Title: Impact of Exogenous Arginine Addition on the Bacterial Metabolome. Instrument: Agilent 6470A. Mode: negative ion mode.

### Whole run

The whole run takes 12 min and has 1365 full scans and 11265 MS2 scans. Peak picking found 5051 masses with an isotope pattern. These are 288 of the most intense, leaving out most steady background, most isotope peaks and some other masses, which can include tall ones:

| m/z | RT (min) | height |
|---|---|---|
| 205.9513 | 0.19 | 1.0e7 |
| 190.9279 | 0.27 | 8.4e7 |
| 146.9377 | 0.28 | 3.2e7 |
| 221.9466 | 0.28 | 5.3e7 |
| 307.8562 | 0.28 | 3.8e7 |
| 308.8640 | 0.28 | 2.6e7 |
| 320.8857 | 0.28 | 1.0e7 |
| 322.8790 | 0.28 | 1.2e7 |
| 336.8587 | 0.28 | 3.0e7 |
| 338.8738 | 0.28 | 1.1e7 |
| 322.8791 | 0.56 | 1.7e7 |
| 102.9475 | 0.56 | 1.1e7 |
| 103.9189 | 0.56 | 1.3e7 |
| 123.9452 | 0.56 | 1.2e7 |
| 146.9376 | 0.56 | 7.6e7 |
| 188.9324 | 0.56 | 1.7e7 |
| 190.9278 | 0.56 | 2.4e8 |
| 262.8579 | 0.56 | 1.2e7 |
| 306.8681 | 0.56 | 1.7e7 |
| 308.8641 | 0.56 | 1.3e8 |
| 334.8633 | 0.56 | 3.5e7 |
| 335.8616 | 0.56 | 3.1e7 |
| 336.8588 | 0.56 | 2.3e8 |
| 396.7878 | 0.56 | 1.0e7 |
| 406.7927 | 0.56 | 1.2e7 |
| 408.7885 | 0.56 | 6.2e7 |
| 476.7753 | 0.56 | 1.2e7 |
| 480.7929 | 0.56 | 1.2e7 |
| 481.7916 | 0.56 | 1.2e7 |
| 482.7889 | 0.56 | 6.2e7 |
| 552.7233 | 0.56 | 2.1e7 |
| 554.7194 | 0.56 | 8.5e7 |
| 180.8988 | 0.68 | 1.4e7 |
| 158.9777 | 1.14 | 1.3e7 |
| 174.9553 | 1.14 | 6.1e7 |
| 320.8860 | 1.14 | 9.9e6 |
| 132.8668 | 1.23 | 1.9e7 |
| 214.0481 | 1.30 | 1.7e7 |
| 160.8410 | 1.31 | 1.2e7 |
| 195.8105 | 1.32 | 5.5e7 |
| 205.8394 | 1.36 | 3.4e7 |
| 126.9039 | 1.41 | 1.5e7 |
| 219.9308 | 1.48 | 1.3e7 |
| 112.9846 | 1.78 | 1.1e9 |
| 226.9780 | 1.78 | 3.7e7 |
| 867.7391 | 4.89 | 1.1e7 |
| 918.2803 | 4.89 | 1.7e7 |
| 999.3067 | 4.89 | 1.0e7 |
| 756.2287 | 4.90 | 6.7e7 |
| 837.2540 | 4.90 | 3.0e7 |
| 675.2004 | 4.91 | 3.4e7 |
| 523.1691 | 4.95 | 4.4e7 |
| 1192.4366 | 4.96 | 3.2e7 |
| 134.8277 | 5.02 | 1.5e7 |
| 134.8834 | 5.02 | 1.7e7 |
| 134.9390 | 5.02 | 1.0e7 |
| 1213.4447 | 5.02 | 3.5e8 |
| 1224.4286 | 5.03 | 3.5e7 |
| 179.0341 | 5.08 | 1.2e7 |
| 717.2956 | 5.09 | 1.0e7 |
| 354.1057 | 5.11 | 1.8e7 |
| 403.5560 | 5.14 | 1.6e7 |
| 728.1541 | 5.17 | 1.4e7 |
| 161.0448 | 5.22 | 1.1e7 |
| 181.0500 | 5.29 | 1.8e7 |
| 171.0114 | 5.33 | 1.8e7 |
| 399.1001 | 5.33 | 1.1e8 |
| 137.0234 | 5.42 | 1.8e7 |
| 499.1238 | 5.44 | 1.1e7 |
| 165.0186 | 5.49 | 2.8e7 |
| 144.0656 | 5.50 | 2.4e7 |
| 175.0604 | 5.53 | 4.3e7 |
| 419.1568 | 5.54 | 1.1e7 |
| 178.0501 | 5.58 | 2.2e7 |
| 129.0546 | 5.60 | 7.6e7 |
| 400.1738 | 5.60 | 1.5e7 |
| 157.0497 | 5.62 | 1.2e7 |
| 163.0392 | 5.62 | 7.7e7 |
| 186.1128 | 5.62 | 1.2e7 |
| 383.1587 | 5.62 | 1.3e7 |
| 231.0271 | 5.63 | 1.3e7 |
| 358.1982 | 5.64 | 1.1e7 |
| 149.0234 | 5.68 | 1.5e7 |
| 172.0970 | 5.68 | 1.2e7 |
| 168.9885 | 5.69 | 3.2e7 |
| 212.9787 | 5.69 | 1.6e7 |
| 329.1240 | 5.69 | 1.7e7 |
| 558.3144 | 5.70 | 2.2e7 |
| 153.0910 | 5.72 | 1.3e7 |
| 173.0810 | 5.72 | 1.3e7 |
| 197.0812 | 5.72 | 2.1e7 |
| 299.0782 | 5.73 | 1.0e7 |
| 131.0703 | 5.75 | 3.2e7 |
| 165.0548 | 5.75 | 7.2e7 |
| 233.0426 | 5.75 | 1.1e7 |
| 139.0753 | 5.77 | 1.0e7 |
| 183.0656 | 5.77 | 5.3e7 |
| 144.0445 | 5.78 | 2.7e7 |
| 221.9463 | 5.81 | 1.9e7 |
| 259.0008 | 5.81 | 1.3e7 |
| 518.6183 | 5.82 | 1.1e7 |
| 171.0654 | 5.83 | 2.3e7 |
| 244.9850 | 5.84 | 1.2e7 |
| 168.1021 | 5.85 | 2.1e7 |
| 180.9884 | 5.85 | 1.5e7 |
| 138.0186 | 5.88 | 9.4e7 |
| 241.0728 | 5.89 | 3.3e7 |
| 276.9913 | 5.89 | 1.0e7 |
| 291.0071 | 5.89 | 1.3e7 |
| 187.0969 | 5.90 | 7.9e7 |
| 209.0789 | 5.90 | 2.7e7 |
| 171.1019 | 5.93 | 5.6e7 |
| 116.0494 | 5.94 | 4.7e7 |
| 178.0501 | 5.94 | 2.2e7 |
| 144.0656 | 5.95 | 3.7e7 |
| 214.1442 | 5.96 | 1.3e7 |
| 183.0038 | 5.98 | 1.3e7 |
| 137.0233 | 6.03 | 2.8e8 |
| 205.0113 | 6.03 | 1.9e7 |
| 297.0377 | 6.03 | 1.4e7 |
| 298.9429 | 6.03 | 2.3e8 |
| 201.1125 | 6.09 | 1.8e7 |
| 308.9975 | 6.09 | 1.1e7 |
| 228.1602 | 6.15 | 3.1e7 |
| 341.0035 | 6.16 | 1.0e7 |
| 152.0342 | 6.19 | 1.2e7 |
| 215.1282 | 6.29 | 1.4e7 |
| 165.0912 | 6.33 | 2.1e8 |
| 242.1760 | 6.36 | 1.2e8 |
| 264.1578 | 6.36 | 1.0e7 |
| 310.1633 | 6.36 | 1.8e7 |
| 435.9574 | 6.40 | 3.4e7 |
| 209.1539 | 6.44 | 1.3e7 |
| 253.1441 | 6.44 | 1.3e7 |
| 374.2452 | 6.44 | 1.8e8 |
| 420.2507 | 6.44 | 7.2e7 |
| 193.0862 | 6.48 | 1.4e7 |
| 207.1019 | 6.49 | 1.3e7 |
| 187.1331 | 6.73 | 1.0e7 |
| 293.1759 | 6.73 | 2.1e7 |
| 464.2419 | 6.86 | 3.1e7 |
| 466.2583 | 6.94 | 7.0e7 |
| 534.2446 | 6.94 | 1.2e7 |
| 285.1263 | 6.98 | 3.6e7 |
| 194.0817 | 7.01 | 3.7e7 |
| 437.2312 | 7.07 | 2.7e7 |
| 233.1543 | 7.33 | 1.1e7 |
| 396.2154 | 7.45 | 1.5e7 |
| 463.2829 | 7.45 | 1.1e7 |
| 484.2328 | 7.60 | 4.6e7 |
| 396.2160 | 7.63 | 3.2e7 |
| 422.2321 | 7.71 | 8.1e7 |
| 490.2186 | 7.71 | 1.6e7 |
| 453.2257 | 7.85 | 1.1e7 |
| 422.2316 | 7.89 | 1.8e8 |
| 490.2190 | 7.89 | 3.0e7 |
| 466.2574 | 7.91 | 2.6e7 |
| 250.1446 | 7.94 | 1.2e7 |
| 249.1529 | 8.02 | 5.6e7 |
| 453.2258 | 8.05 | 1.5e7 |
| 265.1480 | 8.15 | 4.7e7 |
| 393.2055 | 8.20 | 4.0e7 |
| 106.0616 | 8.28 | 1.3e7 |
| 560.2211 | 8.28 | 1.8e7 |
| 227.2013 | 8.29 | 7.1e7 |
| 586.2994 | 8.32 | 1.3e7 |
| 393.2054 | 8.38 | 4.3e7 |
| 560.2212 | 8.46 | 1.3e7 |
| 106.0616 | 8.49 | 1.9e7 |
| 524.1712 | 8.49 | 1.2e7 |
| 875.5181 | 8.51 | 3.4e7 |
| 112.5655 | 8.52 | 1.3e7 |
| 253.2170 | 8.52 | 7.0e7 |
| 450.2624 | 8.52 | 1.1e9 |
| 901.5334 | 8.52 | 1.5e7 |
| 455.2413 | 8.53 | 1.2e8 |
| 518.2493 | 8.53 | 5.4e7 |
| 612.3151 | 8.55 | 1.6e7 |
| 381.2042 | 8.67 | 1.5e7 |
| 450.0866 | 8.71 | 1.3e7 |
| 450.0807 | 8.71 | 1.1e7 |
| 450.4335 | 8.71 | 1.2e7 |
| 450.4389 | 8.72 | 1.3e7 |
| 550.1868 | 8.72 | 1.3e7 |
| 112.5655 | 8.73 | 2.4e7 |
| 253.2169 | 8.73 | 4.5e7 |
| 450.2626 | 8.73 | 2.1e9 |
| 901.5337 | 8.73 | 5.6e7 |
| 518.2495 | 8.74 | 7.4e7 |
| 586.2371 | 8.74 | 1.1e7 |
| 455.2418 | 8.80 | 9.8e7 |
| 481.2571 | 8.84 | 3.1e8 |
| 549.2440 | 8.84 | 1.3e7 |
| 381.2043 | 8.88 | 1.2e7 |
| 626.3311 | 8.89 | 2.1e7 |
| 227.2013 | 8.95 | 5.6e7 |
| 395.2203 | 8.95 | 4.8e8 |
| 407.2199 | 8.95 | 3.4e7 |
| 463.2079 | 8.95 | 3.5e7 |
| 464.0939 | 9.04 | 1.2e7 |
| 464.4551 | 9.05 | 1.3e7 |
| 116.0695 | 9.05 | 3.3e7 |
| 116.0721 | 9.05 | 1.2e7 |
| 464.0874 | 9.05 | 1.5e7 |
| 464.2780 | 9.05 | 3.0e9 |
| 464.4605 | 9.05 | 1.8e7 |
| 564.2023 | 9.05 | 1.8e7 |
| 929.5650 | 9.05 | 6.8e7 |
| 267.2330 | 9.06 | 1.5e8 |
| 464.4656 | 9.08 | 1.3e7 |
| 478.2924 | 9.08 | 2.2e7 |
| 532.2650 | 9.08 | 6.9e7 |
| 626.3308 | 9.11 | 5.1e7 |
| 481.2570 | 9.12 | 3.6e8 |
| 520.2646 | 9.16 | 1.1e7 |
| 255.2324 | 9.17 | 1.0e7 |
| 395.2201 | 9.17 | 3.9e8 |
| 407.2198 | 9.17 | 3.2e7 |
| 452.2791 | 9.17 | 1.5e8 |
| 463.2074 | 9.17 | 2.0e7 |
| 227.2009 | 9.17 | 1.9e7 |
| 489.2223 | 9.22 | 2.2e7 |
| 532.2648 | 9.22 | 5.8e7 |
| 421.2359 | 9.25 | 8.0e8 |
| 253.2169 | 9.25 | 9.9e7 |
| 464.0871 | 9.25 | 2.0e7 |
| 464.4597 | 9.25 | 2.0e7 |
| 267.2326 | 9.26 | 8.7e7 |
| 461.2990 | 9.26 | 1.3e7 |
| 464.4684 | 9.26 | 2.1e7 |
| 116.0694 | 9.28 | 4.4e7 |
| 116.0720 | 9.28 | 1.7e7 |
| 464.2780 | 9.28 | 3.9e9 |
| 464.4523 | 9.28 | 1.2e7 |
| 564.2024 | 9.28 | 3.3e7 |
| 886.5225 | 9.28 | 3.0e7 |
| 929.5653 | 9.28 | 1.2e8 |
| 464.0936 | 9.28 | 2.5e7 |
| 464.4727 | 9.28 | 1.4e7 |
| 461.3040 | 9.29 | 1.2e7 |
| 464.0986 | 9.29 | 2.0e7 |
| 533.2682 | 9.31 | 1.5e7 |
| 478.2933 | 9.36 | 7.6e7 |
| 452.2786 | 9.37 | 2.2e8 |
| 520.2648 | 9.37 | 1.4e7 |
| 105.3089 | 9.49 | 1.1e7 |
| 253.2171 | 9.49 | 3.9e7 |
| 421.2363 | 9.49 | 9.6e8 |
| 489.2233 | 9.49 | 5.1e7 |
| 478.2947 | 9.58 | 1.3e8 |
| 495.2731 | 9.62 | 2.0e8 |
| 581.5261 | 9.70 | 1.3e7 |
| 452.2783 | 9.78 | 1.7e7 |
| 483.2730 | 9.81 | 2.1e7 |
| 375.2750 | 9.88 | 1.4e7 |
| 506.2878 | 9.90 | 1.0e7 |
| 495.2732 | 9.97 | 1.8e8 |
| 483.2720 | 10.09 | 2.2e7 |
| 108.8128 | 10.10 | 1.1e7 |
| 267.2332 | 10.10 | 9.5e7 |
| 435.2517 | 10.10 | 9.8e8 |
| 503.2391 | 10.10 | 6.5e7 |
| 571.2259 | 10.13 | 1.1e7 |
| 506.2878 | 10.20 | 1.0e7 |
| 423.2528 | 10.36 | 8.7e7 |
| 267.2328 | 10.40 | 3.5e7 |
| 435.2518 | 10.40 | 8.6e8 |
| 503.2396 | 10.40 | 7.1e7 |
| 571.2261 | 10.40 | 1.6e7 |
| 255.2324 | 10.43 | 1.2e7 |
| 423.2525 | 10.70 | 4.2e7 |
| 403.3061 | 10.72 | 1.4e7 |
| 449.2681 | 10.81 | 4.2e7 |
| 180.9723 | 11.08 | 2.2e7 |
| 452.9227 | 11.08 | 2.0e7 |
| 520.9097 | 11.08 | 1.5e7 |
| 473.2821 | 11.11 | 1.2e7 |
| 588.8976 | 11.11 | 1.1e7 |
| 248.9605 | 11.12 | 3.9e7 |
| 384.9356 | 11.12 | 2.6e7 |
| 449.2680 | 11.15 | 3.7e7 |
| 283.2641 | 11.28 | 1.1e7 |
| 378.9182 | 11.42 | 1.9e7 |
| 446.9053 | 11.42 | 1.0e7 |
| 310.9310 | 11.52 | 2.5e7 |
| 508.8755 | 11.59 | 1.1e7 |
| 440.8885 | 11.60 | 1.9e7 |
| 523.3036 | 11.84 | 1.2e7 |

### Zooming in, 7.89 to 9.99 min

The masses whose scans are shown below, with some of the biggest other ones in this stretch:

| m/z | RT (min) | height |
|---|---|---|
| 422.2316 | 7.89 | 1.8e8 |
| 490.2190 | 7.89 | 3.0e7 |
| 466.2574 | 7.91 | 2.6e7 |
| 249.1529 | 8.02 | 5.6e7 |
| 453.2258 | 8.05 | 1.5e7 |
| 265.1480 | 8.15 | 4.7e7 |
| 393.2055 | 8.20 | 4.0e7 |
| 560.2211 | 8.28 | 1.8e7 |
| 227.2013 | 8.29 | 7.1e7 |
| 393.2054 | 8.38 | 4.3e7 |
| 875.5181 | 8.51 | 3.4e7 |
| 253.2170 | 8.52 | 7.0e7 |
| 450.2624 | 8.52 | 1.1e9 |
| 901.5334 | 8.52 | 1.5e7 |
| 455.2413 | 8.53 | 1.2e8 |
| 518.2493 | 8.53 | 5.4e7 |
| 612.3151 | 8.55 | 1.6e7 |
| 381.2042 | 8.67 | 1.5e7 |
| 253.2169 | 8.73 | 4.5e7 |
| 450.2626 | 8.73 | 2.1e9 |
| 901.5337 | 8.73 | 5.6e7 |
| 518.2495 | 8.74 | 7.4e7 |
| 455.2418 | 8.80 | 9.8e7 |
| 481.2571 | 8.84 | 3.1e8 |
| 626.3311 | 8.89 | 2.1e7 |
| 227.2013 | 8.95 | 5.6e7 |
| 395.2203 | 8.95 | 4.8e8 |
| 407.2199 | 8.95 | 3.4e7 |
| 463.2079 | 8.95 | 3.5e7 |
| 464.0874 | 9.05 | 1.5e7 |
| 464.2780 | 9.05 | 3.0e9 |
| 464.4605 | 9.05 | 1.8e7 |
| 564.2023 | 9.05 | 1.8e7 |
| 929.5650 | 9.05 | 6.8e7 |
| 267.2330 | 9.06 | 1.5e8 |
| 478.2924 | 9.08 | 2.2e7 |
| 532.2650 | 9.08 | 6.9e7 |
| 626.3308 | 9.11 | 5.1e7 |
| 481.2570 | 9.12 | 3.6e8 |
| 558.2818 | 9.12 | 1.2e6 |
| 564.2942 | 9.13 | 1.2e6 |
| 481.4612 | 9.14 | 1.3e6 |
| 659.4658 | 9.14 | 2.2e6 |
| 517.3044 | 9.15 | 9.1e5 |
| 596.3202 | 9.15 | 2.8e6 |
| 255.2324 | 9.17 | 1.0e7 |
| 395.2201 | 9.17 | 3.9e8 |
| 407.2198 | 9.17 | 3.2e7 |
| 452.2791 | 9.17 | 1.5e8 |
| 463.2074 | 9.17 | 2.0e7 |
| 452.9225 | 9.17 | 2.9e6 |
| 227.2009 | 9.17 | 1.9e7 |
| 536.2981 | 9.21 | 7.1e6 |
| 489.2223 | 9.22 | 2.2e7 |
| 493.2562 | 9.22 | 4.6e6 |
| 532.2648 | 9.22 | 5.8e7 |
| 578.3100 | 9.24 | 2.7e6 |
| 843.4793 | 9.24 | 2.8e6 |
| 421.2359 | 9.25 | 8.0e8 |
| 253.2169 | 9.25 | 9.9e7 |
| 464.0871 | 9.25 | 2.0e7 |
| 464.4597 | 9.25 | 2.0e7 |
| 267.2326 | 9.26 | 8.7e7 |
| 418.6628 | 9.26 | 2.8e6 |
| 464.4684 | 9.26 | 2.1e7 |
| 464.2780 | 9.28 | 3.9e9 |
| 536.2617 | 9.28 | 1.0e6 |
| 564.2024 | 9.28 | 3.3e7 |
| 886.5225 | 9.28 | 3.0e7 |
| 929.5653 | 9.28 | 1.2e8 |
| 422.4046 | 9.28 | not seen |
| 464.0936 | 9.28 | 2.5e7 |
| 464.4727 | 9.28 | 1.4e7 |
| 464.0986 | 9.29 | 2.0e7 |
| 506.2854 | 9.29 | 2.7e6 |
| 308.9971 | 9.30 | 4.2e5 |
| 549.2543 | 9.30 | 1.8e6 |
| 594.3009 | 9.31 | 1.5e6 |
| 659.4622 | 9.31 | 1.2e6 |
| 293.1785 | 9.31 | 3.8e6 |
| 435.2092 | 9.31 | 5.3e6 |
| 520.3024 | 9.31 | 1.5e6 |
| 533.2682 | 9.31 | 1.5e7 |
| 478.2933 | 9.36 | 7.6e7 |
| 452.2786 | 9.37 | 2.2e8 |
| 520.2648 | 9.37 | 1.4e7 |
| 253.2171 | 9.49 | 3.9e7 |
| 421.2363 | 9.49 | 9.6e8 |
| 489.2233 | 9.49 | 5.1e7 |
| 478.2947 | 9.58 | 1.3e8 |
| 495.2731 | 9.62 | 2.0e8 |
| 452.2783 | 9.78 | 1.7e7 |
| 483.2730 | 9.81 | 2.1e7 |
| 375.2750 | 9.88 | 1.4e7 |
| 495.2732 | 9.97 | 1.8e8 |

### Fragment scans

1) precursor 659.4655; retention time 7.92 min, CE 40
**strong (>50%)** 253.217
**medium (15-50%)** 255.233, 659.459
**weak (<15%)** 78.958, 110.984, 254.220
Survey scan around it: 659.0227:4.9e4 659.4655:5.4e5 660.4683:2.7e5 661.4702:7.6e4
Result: C36H68O8P-; most likely C36H69O8P as [M-H]-. No structure assigned. (p = 0.99).
Possible structures for C36H69O8P [M-H]- (probability): CCCCC=CCCCCCCCCCC(=O)OC(COC(=O)CCCCCCCCCCCCCCC)COP(=O)(O)OC, p=29%; none of these, p=71%

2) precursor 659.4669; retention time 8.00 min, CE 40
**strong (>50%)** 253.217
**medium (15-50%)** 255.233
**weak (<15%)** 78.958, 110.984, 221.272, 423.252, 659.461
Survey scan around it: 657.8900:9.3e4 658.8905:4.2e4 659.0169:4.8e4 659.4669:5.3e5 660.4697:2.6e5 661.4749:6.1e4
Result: C36H68O8P-; most likely C36H69O8P as [M-H]-. No structure assigned. (p = 0.99).
Possible structures for C36H69O8P [M-H]- (probability): CCCCC=CCCCCCCCCCC(=O)OC(COC(=O)CCCCCCCCCCCCCCC)COP(=O)(O)OC, p=29%; none of these, p=71%

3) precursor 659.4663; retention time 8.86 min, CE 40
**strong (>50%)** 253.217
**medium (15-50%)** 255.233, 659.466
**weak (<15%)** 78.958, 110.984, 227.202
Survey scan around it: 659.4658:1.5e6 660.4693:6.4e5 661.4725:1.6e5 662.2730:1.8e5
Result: C36H68O8P-; most likely C36H69O8P as [M-H]-. No structure assigned. (p = 0.99).
Possible structures for C36H69O8P [M-H]- (probability): CCCCC=CCCCCCCCCCC(=O)OC(COC(=O)CCCCCCCCCCCCCCC)COP(=O)(O)OC, p=29%; none of these, p=71%

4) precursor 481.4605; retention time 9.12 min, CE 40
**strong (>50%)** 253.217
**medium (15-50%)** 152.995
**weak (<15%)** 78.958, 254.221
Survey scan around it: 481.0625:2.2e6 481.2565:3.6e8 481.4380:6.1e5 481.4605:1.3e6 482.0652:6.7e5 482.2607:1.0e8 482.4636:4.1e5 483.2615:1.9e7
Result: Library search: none. Formula candidates: C31H61O3-, score 0.62. Top candidate: [M-H]- of C31H62O3. The spectrum may be mixed.

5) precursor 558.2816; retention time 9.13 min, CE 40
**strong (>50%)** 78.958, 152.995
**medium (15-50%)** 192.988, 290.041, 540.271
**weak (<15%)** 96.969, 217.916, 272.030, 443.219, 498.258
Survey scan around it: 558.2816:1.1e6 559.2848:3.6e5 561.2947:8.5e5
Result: Likely the lipid LPS 19:1 (C25H48NO9P, [M+Na-2H]-). This ion alone may not settle the call. (p = 0.82)

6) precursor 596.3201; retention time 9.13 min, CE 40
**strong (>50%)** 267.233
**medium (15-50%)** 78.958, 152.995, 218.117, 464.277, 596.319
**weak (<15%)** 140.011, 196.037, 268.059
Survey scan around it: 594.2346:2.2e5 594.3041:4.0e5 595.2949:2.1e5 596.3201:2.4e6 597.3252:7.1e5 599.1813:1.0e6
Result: Tentative composition C27H51NO11P-. (p = 0.81)

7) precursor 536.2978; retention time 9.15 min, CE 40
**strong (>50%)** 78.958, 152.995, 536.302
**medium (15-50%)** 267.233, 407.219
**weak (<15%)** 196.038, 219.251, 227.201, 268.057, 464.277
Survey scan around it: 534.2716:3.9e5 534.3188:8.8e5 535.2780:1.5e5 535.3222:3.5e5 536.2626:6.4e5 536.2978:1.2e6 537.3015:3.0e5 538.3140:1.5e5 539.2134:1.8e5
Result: Likely the lipid LPS 19:1 (C25H48NO9P, [M-H]-). (p = 0.87)

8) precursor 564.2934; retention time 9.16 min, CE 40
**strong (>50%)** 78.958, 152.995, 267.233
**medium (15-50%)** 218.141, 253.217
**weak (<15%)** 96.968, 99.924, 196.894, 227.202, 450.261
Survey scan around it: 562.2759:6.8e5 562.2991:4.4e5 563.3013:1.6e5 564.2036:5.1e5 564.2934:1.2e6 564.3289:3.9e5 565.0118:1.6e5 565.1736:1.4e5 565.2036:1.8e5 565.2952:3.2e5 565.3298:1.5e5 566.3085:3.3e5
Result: Likely the lipid PS 20:1 (C26H48NO10P, [M-H]-). (p = 0.77)

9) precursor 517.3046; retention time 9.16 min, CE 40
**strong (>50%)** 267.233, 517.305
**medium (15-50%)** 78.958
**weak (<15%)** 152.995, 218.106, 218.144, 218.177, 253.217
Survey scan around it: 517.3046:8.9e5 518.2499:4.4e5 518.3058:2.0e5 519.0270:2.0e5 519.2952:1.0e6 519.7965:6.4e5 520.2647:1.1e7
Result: Tentative composition C25H46N2O7P-. This ion alone may not settle the call. (p = 0.70)

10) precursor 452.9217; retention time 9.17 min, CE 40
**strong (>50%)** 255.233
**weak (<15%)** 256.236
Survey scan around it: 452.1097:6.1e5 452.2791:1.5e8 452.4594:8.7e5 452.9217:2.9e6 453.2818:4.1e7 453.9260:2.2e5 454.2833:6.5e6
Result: Reads as inorganic or metal-containing ion. This scan alone may not settle the call. (p = 0.78) The spectrum may be mixed.

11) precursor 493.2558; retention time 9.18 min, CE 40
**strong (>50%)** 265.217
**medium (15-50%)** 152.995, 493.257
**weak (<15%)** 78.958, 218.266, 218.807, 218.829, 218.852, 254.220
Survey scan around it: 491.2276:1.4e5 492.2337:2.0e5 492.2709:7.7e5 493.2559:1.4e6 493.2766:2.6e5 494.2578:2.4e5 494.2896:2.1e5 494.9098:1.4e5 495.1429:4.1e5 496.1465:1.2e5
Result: C23H42O9P-; most likely C23H43O9P as [M-H]-. No structure assigned. This scan alone may not settle the call. (p = 0.91)

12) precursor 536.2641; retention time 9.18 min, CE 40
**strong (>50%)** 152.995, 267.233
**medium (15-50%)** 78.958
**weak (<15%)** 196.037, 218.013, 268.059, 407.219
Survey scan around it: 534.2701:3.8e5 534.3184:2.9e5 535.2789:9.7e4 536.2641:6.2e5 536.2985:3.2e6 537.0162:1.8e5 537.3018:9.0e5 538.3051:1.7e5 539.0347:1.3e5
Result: Likely the lipid PS 18:1 (C24H44NO10P, [M-H]-). (p = 0.87) The spectrum may be mixed.

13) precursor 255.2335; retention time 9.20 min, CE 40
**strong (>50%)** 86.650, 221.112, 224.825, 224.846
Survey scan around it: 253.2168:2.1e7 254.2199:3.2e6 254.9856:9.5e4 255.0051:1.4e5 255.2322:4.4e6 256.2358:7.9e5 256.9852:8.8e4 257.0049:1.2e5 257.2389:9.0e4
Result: The ion is C16H31O2-. May be an in-source fragment. Some main peaks are unassigned, so the spectrum may be mixed.

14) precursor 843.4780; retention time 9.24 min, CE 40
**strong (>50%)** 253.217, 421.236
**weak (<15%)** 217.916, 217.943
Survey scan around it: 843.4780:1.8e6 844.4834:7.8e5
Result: Tentative composition C40H77O14P2-. (p = 0.85) Class: Glycerophospholipids. This ion alone may not settle the call.

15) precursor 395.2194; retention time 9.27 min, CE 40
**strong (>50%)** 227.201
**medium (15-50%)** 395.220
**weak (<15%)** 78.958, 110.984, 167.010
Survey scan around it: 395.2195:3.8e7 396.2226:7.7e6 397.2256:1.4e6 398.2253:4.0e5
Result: C18H36O7P-; most likely C18H37O7P as [M-H]-. No structure assigned. (p = 0.98).
Possible structures for C18H37O7P [M-H]- (probability): CCCCCCCCCCCCCC(=O)OCC(O)COP(=O)(O)OC (in silico), p=14%; (2-methoxy-3-phosphonooxypropyl) tetradecanoate, CCCCCCCCCCCCCC(=O)OCC(COP(=O)(O)O)OC, p=5%; CCCCCCCCCCCCCC(=O)OC(CO)COP(=O)(O)OC (in silico), p=4%; none of these, p=77%

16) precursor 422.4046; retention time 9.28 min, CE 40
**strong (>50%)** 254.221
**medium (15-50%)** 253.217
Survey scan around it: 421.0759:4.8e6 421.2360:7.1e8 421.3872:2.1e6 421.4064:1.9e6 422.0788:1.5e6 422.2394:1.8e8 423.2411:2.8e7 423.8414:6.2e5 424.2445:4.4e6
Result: Tentative composition C28H53O2-. What was isolated is the M+1 isotope of that ion.

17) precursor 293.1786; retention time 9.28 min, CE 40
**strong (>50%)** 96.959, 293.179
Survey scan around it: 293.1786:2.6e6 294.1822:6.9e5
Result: [M-H]- of C14H30O4S; a weak lead is Myristyl sulfate, CCCCCCCCCCCCCCOS(=O)(=O)O or something close to it. (p = 0.58) Class: Organic sulfuric acids and derivatives.

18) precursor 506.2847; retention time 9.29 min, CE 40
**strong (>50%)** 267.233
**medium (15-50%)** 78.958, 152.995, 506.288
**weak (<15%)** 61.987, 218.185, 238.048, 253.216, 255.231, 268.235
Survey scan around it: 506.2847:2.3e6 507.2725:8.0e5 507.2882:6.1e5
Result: C24H45NO8P-; most likely C24H46NO8P as [M-H]-. No structure assigned. (p = 0.81)

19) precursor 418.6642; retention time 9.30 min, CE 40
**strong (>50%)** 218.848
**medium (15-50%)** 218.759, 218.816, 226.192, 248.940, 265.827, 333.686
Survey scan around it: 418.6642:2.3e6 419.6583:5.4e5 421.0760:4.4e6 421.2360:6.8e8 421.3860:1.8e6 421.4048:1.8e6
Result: Reads as inorganic or metal-containing ion. (p = 0.65)

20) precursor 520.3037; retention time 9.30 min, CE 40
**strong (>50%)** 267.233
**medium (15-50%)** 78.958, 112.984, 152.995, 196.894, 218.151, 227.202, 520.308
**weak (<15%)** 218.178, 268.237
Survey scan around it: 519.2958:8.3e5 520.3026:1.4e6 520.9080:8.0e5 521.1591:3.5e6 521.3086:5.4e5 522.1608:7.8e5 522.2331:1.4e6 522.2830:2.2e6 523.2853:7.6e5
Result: C25H47NO8P-; most likely C25H48NO8P as [M-H]-. No structure assigned. (p = 0.95).
Possible structures for C25H48NO8P [M-H]- (probability): CCCCCCCC=CCCCCCCCC(=O)OCC(O)COP(=O)(O)OCCNC(=O)CC, p=18%; none of these, p=82%

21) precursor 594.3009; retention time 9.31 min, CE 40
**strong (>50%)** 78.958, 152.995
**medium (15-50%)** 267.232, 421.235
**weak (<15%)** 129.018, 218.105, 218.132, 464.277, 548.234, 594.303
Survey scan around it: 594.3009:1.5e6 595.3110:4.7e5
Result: C27H49NO11P-; most likely C27H50NO11P as [M-H]-. No structure assigned. (p = 0.94)

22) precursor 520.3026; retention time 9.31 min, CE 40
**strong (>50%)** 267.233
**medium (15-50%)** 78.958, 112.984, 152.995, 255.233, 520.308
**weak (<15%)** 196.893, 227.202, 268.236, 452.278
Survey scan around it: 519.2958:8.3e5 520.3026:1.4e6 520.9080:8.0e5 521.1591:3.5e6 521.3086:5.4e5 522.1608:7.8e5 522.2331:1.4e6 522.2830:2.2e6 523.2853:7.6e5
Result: C25H47NO8P-; most likely C25H48NO8P as [M-H]-. No structure assigned. (p = 0.97).
Possible structures for C25H48NO8P [M-H]- (probability): CCCCCCCC=CCCCCCCCC(=O)OCC(O)COP(=O)(O)OCCNC(=O)CC, p=18%; none of these, p=82%

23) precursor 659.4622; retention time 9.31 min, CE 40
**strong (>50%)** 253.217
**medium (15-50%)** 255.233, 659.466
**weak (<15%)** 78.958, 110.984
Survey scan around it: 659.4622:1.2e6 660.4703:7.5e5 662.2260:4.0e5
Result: C36H68O8P-; most likely C36H69O8P as [M-H]-. No structure assigned. (p = 0.99).
Possible structures for C36H69O8P [M-H]- (probability): CCCCC=CCCCCCCCCCC(=O)OC(COC(=O)CCCCCCCCCCCCCCC)COP(=O)(O)OC, p=29%; none of these, p=71%

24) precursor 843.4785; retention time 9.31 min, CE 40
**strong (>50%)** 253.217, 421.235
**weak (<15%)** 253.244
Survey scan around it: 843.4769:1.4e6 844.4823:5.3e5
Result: Tentative composition C40H77O14P2-. This ion alone may not settle the call. (p = 0.60)

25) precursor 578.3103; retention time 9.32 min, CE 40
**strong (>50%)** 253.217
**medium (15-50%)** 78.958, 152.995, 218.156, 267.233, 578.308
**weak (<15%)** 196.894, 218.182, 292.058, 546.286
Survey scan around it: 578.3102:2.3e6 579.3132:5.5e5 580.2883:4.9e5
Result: C27H49NO10P-; most likely C27H50NO10P as [M-H]-. No structure assigned. (p = 0.93).
Possible structures for C27H50NO10P [M-H]- (probability): CCCCCCC=CCCCCCCCC(=O)OCC(O)COP(=O)(O)OCC(NC(=O)CCCC)C(=O)O, p=14%; CCCCCCC=CCCCCCCCC(=O)NC(COP(=O)(O)OCC(O)COC(=O)CCCC)C(=O)O, p=3%; none of these, p=83%

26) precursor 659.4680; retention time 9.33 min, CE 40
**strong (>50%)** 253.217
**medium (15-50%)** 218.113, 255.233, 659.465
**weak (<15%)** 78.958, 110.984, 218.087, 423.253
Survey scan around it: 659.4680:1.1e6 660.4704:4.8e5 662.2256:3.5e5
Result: C36H68O8P-; most likely C36H69O8P as [M-H]-. No structure assigned. (p = 0.99). Class: Glycerophospholipids.
Possible structures for C36H69O8P [M-H]- (probability): CCCCC=CCCCCCCCCCC(=O)OC(COC(=O)CCCCCCCCCCCCCCC)COP(=O)(O)OC, p=29%; none of these, p=71%

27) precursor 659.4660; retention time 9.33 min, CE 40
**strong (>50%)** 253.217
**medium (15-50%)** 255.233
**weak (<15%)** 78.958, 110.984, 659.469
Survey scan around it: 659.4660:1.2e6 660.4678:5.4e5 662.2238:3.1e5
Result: C36H68O8P-; most likely C36H69O8P as [M-H]-. No structure assigned. (p = 0.99).
Possible structures for C36H69O8P [M-H]- (probability): CCCCC=CCCCCCCCCCC(=O)OC(COC(=O)CCCCCCCCCCCCCCC)COP(=O)(O)OC, p=29%; none of these, p=71%

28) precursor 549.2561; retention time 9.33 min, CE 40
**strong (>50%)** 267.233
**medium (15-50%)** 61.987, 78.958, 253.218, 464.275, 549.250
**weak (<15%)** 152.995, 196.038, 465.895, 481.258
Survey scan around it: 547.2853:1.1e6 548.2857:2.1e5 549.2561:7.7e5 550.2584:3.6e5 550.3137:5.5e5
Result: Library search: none. Formula candidates: C24H42N2O10P-, score 0.11.

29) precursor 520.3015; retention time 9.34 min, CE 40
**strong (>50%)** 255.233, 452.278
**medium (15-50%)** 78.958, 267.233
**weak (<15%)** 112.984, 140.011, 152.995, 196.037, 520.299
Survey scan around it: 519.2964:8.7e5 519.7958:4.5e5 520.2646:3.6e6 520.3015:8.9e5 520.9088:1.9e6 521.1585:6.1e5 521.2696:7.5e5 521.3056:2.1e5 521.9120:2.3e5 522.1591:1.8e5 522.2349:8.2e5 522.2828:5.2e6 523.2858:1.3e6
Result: C25H47NO8P-; most likely C25H48NO8P as [M-H]-. No structure assigned. This scan alone may not settle the call. (p = 0.91) The spectrum may be mixed.
Possible structures for C25H48NO8P [M-H]- (probability): CCCCCCCC=CCCCCCCCC(=O)OCC(O)COP(=O)(O)OCCNC(=O)CC, p=16%; none of these, p=84%

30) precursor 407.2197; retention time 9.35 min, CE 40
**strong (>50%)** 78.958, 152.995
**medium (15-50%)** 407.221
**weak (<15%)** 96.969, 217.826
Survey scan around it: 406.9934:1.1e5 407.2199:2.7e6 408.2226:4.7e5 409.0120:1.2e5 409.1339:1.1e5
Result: [M-H]- of LPA 16:1, C19H37O7P. (p = 0.95)

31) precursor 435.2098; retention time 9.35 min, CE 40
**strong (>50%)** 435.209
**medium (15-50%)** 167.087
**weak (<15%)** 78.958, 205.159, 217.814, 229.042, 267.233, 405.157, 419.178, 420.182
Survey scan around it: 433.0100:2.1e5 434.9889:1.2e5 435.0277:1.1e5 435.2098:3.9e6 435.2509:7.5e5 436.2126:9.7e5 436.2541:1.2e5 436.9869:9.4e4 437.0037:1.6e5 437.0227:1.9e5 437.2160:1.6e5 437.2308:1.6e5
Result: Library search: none. Formula candidates: C17H31N4O9-, score 0.11.

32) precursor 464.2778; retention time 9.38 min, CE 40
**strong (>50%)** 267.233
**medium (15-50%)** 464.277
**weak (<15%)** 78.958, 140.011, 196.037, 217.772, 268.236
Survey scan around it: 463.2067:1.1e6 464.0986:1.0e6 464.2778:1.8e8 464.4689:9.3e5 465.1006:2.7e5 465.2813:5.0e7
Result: [M-H]- of LPE 17:1, C22H44NO7P (rule-based lipid annotation).

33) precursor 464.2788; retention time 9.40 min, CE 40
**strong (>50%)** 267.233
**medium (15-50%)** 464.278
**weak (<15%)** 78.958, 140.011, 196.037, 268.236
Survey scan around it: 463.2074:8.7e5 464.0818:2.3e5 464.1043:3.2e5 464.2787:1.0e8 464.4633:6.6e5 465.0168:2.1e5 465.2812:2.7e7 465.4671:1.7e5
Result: Level 3: LPE 17:1 | C22H44NO7P | [M-H]-.

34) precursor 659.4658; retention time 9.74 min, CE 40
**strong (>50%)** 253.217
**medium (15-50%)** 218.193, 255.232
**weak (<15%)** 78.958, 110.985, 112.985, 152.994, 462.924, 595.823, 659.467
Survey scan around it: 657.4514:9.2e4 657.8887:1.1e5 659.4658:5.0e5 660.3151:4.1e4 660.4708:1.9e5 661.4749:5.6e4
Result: C36H68O8P-; most likely C36H69O8P as [M-H]-. No structure assigned. (p = 0.89)

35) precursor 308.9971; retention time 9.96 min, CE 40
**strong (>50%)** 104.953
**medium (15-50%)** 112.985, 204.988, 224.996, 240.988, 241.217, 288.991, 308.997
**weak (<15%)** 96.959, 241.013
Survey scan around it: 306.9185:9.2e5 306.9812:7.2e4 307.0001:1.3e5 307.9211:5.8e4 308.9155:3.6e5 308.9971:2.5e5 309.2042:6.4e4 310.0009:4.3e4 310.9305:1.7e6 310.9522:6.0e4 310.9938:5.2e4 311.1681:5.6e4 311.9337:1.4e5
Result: Tentative composition C12H3F6O3-. The spectrum may be mixed.

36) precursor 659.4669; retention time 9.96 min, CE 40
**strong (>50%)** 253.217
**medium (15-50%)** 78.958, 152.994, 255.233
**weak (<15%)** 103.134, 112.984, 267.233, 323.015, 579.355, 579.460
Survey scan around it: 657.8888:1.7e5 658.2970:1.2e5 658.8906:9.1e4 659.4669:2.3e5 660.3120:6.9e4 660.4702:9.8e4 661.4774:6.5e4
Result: PA 16:0_17:1, C36H69O8P, [M-H]-; phosphatidic acid by its class-specific fragments.

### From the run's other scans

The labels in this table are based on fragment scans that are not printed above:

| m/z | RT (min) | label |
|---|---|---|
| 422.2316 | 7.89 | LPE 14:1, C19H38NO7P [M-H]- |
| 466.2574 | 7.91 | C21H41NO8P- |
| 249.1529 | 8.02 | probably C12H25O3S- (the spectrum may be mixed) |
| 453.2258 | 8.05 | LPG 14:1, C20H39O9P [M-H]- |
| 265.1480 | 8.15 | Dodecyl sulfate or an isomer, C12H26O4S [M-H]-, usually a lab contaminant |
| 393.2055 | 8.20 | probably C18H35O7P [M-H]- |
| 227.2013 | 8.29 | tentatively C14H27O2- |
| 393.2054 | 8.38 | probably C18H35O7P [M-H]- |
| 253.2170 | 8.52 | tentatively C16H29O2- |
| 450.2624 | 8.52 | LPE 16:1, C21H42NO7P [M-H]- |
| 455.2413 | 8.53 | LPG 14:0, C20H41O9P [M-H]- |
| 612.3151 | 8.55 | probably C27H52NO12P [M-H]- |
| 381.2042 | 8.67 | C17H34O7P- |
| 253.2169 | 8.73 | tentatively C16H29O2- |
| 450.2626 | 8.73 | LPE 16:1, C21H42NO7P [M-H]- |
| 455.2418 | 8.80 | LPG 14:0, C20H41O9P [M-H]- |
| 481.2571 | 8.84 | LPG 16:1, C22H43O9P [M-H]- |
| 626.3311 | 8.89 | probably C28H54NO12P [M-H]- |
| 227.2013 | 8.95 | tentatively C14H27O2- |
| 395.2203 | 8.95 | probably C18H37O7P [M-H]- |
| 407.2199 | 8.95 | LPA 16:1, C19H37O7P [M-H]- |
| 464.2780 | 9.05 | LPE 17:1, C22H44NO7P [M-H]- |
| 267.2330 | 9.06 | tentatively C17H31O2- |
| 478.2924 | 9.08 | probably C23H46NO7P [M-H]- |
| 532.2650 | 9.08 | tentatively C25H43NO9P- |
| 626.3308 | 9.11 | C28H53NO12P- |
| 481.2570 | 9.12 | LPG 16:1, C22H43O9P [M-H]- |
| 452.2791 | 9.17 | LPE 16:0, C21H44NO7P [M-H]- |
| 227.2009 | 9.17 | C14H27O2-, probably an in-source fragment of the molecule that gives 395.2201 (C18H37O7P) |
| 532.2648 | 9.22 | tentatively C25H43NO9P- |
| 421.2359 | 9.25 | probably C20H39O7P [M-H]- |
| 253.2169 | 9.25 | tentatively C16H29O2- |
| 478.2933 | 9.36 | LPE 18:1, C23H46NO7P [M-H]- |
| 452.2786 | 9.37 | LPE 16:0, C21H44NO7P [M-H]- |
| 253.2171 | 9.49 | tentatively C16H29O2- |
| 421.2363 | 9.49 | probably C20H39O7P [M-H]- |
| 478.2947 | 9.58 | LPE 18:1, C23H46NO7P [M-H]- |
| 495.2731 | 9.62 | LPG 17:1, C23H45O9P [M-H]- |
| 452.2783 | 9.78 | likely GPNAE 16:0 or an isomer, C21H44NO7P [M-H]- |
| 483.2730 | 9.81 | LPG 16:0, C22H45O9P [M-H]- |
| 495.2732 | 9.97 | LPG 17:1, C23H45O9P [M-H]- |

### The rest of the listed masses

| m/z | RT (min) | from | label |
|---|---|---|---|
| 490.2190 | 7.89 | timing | probably [M-H+HCOONa]- of the molecule that gives 422.2316 (LPE 14:1) |
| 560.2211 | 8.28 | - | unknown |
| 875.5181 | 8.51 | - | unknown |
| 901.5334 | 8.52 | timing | probably [2M-H]- of the molecule that gives 450.2624 (LPE 16:1) |
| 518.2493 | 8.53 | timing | probably [M-H+HCOONa]- of the molecule that gives 450.2624 (LPE 16:1) |
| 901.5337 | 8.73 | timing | probably [2M-H]- of the molecule that gives 450.2626 (LPE 16:1) |
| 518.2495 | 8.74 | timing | probably [M-H+HCOONa]- of the molecule that gives 450.2626 (LPE 16:1) |
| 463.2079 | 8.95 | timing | probably [M-H+HCOONa]- of the molecule that gives 395.2203 (C18H37O7P) |
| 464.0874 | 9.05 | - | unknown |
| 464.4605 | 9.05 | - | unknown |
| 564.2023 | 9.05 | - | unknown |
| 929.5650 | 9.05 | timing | probably [2M-H]- of the molecule that gives 464.2780 (LPE 17:1) |
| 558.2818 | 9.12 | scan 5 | likely LPS 19:1, C25H48NO9P [M+Na-2H]- |
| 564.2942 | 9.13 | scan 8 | likely PS 20:1, C26H48NO10P [M-H]- |
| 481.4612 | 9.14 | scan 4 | unknown |
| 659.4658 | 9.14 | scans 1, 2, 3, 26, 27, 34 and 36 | PA 16:0_17:1, C36H69O8P [M-H]- |
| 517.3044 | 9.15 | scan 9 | tentatively C25H46N2O7P- |
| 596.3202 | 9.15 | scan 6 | tentatively C27H51NO11P- |
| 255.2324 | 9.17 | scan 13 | probably C16H31O2- (the spectrum may be mixed) |
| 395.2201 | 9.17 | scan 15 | probably C18H37O7P [M-H]- |
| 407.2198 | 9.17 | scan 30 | LPA 16:1, C19H37O7P [M-H]- |
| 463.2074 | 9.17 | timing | probably [M-H+HCOONa]- of the molecule that gives 395.2201 (C18H37O7P) |
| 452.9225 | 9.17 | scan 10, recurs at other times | probably an inorganic or metal-containing ion (perhaps background, or a peak's tail) |
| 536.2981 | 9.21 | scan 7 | likely LPS 19:1, C25H48NO9P [M-H]- |
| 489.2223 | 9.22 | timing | probably [M-H+HCOONa]- of the molecule that gives 421.2359 (C20H39O7P) |
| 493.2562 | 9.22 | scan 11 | probably C23H43O9P [M-H]- |
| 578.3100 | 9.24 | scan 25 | probably C27H50NO10P [M-H]- |
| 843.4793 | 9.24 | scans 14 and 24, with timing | probably [2M-H]- of the molecule that gives 421.2359 (C20H39O7P) |
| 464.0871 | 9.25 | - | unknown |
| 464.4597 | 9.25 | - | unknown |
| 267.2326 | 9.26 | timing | probably an in-source fragment of the molecule that gives 464.2780 (LPE 17:1) |
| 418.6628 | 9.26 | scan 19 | probably an inorganic or metal-containing ion |
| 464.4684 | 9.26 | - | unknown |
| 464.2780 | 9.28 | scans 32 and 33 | LPE 17:1, C22H44NO7P [M-H]- |
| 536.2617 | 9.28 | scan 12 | likely PS 18:1, C24H44NO10P [M-H]- (the spectrum may be mixed) |
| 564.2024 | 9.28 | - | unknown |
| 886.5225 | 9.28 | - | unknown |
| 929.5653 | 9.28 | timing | probably [2M-H]- of the molecule that gives 464.2780 (LPE 17:1) |
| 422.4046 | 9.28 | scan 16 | perhaps an isotope peak of C28H53O2- (not in the survey scan, so doubtful) |
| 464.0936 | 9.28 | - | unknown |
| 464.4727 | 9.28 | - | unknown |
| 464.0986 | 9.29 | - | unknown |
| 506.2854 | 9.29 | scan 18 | probably C24H46NO8P [M-H]- |
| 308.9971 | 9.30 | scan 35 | tentatively C12H3F6O3- (the spectrum may be mixed) |
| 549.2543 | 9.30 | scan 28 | unknown |
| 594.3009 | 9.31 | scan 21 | probably C27H50NO11P [M-H]- |
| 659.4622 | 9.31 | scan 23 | probably C36H69O8P [M-H]- |
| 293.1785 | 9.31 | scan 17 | tentatively Myristyl sulfate or an isomer, C14H30O4S [M-H]-, usually a lab contaminant |
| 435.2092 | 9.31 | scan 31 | unknown |
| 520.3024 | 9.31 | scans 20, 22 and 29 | probably C25H48NO8P [M-H]- |
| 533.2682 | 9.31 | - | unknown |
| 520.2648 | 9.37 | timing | probably [M-H+HCOONa]- of the molecule that gives 452.2786 (LPE 16:0) |
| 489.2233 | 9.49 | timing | probably [M-H+HCOONa]- of the molecule that gives 421.2363 (C20H39O7P) |
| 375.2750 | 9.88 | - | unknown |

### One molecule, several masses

- At 7.89 min, 2 masses probably come from one molecule, LPE 14:1 (C19H38NO7P): 422.2316 [M-H]- and 490.2190 [M-H+HCOONa]-.
- At 8.52 min, 3 masses probably come from one molecule, LPE 16:1 (C21H42NO7P): 450.2624 [M-H]-, 518.2493 [M-H+HCOONa]- and 901.5334 [2M-H]-.
- At 8.73 min, 3 masses probably come from one molecule, LPE 16:1 (C21H42NO7P): 450.2626 [M-H]-, 518.2495 [M-H+HCOONa]- and 901.5337 [2M-H]-.
- At 8.95 min, 2 masses probably come from one molecule, C18H37O7P: 395.2203 [M-H]- and 463.2079 [M-H+HCOONa]-.
- At 9.05 min, 2 masses probably come from one molecule, LPE 17:1 (C22H44NO7P): 464.2780 [M-H]- and 929.5650 [2M-H]-.
- At 9.17 min, 3 masses probably come from one molecule, C18H37O7P: 395.2201 [M-H]-, 463.2074 [M-H+HCOONa]- and 227.2009 fragment.
- At 9.25 min, 3 masses probably come from one molecule, C20H39O7P: 421.2359 [M-H]-, 489.2223 [M-H+HCOONa]- and 843.4793 [2M-H]-.
- At 9.28 min, 3 masses probably come from one molecule, LPE 17:1 (C22H44NO7P): 464.2780 [M-H]-, 929.5653 [2M-H]- and 267.2326 fragment.
- At 9.37 min, 2 masses probably come from one molecule, LPE 16:0 (C21H44NO7P): 452.2786 [M-H]- and 520.2648 [M-H+HCOONa]-.
- At 9.49 min, 2 masses probably come from one molecule, C20H39O7P: 421.2363 [M-H]- and 489.2233 [M-H+HCOONa]-.